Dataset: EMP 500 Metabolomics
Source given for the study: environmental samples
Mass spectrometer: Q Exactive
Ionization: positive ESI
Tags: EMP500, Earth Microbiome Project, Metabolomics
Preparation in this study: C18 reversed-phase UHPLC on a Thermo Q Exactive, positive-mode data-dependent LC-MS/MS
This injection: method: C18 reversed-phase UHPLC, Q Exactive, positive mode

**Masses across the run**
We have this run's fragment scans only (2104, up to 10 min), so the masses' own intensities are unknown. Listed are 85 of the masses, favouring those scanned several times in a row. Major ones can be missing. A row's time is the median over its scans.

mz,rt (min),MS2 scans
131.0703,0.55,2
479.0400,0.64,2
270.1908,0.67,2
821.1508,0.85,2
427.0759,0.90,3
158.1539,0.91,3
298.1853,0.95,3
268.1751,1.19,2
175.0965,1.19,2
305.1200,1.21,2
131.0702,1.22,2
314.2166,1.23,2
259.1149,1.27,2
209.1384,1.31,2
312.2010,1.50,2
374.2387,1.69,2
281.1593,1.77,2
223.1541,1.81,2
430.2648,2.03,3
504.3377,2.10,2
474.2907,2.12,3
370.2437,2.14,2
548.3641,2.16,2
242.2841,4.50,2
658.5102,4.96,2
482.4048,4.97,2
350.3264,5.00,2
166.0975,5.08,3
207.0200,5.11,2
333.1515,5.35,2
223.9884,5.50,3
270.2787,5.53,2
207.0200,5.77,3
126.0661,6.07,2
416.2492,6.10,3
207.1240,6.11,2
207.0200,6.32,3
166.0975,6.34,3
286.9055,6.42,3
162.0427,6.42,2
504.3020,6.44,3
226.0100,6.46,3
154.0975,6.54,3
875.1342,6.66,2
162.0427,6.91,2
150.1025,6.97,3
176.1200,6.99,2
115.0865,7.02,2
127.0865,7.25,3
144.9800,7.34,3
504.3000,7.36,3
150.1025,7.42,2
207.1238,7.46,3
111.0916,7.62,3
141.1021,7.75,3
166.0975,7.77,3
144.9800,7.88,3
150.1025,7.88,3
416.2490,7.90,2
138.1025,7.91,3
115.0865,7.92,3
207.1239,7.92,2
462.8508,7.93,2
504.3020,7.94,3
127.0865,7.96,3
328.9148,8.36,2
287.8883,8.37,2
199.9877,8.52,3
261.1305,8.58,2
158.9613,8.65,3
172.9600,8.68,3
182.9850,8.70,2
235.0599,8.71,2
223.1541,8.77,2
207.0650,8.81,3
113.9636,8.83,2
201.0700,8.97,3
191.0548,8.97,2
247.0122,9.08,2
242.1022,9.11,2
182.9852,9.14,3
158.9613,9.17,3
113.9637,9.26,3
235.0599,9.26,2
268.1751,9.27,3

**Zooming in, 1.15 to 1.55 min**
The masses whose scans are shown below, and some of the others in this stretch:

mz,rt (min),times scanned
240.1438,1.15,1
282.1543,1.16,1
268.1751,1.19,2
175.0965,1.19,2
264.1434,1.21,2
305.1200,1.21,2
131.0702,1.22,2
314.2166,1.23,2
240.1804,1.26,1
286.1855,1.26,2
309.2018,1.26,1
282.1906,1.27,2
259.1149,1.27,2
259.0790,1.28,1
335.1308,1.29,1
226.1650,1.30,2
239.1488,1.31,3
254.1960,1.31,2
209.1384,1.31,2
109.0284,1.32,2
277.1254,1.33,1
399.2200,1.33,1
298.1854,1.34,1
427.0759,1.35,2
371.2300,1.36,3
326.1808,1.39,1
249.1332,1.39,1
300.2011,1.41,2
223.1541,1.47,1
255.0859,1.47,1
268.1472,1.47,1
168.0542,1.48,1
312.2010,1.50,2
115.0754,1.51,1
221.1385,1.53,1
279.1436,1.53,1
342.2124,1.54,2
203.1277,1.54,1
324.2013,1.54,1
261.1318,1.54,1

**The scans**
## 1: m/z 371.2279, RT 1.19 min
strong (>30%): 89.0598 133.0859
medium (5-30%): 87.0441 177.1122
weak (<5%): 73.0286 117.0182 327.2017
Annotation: The ion is C16H35O9+. Estimated probability 0.99. Likely class: Organooxygen compounds.
Annotated peaks:
  87.0441: C4H7O2+
  89.0598: C4H9O2+
  117.0182: C4H5O4+
  177.1122: C8H17O4+ (loss of C8H18O5)
  327.2017: C14H31O8+ (loss of C2H4O)

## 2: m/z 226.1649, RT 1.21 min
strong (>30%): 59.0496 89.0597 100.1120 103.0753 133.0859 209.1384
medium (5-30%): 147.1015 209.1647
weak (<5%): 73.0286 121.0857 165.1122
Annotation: The ion is C9H24NO5+. Estimated probability 1.00. Likely class: Organooxygen compounds.
Annotated peaks:
  59.0496: C3H7O+
  89.0597: C4H9O2+
  103.0753: C5H11O2+
  147.1015: C7H15O3+
  209.1384: C9H21O5+ (loss of NH3)

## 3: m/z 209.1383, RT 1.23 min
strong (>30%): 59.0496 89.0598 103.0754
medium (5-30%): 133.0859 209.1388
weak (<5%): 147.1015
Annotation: The ion is C9H21O5+. Estimated probability 1.00. Likely class: Organooxygen compounds.
Annotated peaks:
  59.0496: C3H7O+ (loss of C6H14O4)
  89.0598: C4H9O2+ (loss of C5H12O3)
  103.0754: C5H11O2+ (loss of C4H10O3)
  147.1015: C7H15O3+ (loss of C2H6O2)
  209.1388: C9H21O5+ precursor

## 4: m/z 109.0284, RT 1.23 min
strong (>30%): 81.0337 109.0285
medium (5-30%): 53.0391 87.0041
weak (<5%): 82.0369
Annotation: The ion is C6H5O2+. Estimated probability 1.00.
Annotated peaks:
  53.0391: C4H5+ (loss of C2O2)
  81.0337: C5H5O+ (loss of CO)
  109.0285: C6H5O2+ precursor

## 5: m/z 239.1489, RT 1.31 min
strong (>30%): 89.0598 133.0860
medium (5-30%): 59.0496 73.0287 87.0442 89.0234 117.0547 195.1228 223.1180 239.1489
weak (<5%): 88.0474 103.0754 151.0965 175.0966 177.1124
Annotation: C10H23O6+; most likely C10H22O6 as [M+H]+. No structure assigned. Estimated probability 0.99. Likely class: Organooxygen compounds.
Annotated peaks:
  59.0496: C3H7O+ (loss of C7H16O5)
  73.0287: C3H5O2+
  87.0442: C4H7O2+
  89.0234: C3H5O3+
  89.0598: C4H9O2+ (loss of C6H14O4)
  103.0754: C5H11O2+ (loss of C5H12O4)
  117.0547: C5H9O3+
  151.0965: C6H15O4+ (loss of C4H8O2)
  177.1124: C8H17O4+ (loss of C2H6O2)
  195.1228: C8H19O5+ (loss of C2H4O)
  223.1180: C9H19O6+ (loss of CH4)
  239.1489: C10H23O6+ precursor

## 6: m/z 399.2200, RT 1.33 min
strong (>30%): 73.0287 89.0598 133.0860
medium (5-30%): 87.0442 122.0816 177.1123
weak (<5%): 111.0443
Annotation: C17H35O10+; most likely C17H34O10 as [M+H]+. No structure assigned. Estimated probability 0.93.
Annotated peaks:
  73.0287: C3H5O2+
  87.0442: C4H7O2+
  89.0598: C4H9O2+
  177.1123: C8H17O4+
Structure candidates for C17H34O10 [M+H]+, most likely first:
  O=COCCOCCOCCOCCOCCOCCOCCOCCO (in silico) (0.17)
  O=C(O)CCOCCOCCOCCOCCOCCOCCOCCO (0.15)
  something else (0.68)

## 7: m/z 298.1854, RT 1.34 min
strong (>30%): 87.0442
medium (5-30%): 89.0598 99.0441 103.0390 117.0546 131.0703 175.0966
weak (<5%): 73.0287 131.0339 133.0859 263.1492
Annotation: C12H28NO7+; most likely C12H24O7 as [M+NH4]+. No structure assigned. Estimated probability 0.97.
Annotated peaks:
  73.0287: C3H5O2+
  87.0442: C4H7O2+
  89.0598: C4H9O2+
  99.0441: C5H7O2+
  103.0390: C4H7O3+
  117.0546: C5H9O3+
  131.0703: C6H11O3+
Structure candidates for C12H24O7 [M+NH4]+, most likely first:
  O=CCOCCOCCOCCOCCOCCO (0.19)
  1,4,7,10,13,16-hexaoxacyclooctadecan-2-ol, OC1COCCOCCOCCOCCOCCO1 (0.06)
  something else (0.75)

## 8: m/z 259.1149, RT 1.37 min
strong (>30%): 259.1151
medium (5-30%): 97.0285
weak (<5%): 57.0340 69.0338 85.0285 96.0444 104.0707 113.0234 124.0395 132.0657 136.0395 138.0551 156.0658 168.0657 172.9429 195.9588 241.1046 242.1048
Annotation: The ion is best explained as C8H15N6O4+.
Annotated peaks:
  57.0340: C3H5O+
  69.0338: C4H5O+ (loss of C4H10N6O3)
  85.0285: C4H5O2+ (loss of C4H10N6O2)
  96.0444: C5H6NO+ (loss of C3H9N5O3)
  104.0707: C4H10NO2+ (loss of C4H5N5O2)
  132.0657: C5H10NO3+ (loss of C3H5N5O)
  241.1046: C8H13N6O3+ (loss of H2O)
  259.1151: C8H15N6O4+ precursor

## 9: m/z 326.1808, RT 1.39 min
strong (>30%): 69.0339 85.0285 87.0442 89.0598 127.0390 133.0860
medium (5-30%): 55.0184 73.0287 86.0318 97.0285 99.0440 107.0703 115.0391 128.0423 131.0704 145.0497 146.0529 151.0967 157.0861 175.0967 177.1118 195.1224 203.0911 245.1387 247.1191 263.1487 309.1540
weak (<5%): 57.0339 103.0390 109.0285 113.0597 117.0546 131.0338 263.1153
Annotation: C13H28NO8+; most likely C13H24O8 as [M+NH4]+. No structure assigned. Estimated probability 0.94.
Annotated peaks:
  55.0184: C3H3O+
  57.0339: C3H5O+
  69.0339: C4H5O+
  73.0287: C3H5O2+
  85.0285: C4H5O2+
  87.0442: C4H7O2+
  89.0598: C4H9O2+
  97.0285: C5H5O2+
  99.0440: C5H7O2+
  103.0390: C4H7O3+
  107.0703: C4H11O3+
  115.0391: C5H7O3+
  117.0546: C5H9O3+
  127.0390: C6H7O3+
  131.0338: C5H7O4+
  131.0704: C6H11O3+ (loss of C7H17NO5)
  145.0497: C6H9O4+
  151.0967: C6H15O4+ (loss of C7H13NO4)
  157.0861: C8H13O3+
  175.0967: C8H15O4+ (loss of C5H13NO4)
  177.1118: C8H17O4+ (loss of C5H11NO4)
  195.1224: C8H19O5+ (loss of C5H9NO3)
  245.1387: C12H21O5+
  263.1487: C12H23O6+ (loss of CH5NO2)
  309.1540: C13H25O8+ (loss of NH3)

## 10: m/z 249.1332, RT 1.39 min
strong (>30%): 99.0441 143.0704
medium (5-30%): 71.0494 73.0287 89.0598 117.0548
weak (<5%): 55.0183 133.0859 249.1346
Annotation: The ion is C11H21O6+. Estimated probability 0.99.
Annotated peaks:
  71.0494: C4H7O+ (loss of C7H14O5)
  73.0287: C3H5O2+ (loss of C8H16O4)
  89.0598: C4H9O2+ (loss of C7H12O4)
  99.0441: C5H7O2+ (loss of C6H14O4)
  117.0548: C5H9O3+ (loss of C6H12O3)
  143.0704: C7H11O3+ (loss of C4H10O3)
  249.1346: C11H21O6+ precursor

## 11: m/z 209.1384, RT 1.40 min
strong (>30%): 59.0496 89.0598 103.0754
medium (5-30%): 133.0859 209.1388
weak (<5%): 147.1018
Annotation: The ion is C9H21O5+. Estimated probability 1.00. Likely class: Organooxygen compounds.
Annotated peaks:
  59.0496: C3H7O+ (loss of C6H14O4)
  89.0598: C4H9O2+ (loss of C5H12O3)
  103.0754: C5H11O2+ (loss of C4H10O3)
  147.1018: C7H15O3+ (loss of C2H6O2)
  209.1388: C9H21O5+ precursor

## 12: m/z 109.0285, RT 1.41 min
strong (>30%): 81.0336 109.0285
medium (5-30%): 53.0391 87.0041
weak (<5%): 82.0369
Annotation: The ion is C6H5O2+. Estimated probability 1.00.
Annotated peaks:
  53.0391: C4H5+ (loss of C2O2)
  81.0336: C5H5O+ (loss of CO)
  109.0285: C6H5O2+ precursor

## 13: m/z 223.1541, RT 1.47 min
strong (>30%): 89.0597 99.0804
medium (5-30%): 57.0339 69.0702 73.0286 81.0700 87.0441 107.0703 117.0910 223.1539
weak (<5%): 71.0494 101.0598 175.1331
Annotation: C10H23O5+; most likely C10H22O5 as [M+H]+. No structure assigned. Estimated probability 0.97. Likely class: Organooxygen compounds.
Annotated peaks:
  57.0339: C3H5O+
  69.0702: C5H9+
  71.0494: C4H7O+
  73.0286: C3H5O2+
  81.0700: C6H9+
  87.0441: C4H7O2+
  89.0597: C4H9O2+ (loss of C6H14O3)
  99.0804: C6H11O+
  107.0703: C4H11O3+ (loss of C6H12O2)
  117.0910: C6H13O2+ (loss of C4H10O3)
  223.1539: C10H23O5+ precursor
Structure candidates for C10H22O5 [M+H]+, most likely first:
  2-ethyl-2-[2-(2-hydroxyethoxy)ethoxymethyl]propane-1,3-diol, CCC(CO)(CO)COCCOCCO (0.45)
  something else (0.55)

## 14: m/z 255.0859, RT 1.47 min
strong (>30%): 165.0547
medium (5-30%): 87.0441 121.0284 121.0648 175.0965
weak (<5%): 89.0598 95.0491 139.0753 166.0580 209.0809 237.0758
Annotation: C12H15O6+; most likely C12H14O6 as [M+H]+. No structure assigned. Estimated probability 0.99.
Annotated peaks:
  87.0441: C4H7O2+ (loss of C8H8O4)
  121.0284: C7H5O2+ (loss of C5H10O4)
  121.0648: C8H9O+ (loss of C4H6O5)
  165.0547: C9H9O3+ (loss of C3H6O3)

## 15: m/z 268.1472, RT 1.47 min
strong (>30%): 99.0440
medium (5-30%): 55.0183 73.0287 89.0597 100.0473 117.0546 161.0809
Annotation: C11H23O7+; most likely C11H22O7 as [M+H]+. No structure assigned. The selected precursor is its M+1 isotope peak. Estimated probability 0.91.

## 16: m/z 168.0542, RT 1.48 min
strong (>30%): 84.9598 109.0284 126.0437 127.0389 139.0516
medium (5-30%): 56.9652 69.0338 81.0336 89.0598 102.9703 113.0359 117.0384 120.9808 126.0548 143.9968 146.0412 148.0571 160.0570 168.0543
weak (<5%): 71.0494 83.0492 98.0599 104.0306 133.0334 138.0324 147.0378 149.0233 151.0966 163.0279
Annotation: Likely metal adduct ion. Estimated probability 0.57.

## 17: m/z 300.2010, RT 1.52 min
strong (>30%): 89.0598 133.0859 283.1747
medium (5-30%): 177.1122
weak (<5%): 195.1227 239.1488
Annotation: C12H26O7, seen as [M+NH4]+; assigned to Hexaethylene glycol, OCCOCCOCCOCCOCCOCCO. Estimated probability 0.95. Likely class: Organooxygen compounds.
Annotated peaks:
  89.0598: C4H9O2+ from *CCOCCO
  283.1747: C12H27O7+ (loss of NH3)
Structure candidates for C12H26O7 [M+NH4]+, most likely first:
  Hexaethylene glycol, OCCOCCOCCOCCOCCOCCO (0.95)
  something else (0.05)

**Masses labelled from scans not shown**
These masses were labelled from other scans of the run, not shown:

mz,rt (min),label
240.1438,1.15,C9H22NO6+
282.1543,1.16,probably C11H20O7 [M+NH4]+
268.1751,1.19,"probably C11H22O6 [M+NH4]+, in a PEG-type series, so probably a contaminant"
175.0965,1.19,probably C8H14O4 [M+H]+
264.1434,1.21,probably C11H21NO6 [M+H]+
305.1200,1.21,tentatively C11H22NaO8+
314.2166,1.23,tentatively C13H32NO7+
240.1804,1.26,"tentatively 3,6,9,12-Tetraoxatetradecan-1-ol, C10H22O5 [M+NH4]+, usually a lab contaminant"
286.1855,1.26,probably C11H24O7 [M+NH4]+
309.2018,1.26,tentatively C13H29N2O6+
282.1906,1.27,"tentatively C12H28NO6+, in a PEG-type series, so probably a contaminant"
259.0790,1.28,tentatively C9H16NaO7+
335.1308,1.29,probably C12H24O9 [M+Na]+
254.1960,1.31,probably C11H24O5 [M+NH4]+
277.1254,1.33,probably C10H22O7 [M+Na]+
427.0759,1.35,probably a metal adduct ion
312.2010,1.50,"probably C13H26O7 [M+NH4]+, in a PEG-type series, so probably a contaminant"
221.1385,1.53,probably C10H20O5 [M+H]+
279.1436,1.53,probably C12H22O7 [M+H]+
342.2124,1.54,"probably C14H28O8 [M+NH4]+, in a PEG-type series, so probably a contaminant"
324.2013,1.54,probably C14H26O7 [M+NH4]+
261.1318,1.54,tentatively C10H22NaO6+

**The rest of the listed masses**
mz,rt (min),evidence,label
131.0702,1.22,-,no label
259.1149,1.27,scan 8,C8H15N6O4+
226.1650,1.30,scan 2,C9H24NO5+
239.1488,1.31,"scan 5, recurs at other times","probably C10H22O6 [M+H]+ (perhaps background, or a peak's tail)"
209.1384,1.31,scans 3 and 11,C9H21O5+
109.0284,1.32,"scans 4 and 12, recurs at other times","C6H5O2+ (perhaps background, or a peak's tail)"
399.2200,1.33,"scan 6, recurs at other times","probably C17H34O10 [M+H]+ (perhaps background, or a peak's tail)"
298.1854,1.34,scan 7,"probably C12H24O7 [M+NH4]+, in a PEG-type series, so probably a contaminant"
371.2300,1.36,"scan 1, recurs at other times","C16H35O9+ (perhaps background, or a peak's tail)"
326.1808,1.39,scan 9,probably C13H24O8 [M+NH4]+
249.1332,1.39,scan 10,C11H21O6+
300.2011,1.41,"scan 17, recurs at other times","Hexaethylene glycol, C12H26O7 [M+NH4]+, usually a lab contaminant (perhaps background, or a peak's tail)"
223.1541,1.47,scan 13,probably C10H22O5 [M+H]+
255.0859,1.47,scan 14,probably C12H14O6 [M+H]+
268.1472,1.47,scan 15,perhaps an isotope peak of C11H23O7+
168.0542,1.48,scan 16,probably a metal adduct ion
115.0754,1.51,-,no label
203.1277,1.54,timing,probably [M+H-H2O]+ of the molecule that gives 221.1385 (C10H20O5)

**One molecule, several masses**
- At 1.53 min, 2 masses probably come from one molecule, C10H20O5: 221.1385 [M+H]+ and 203.1277 [M+H-H2O]+.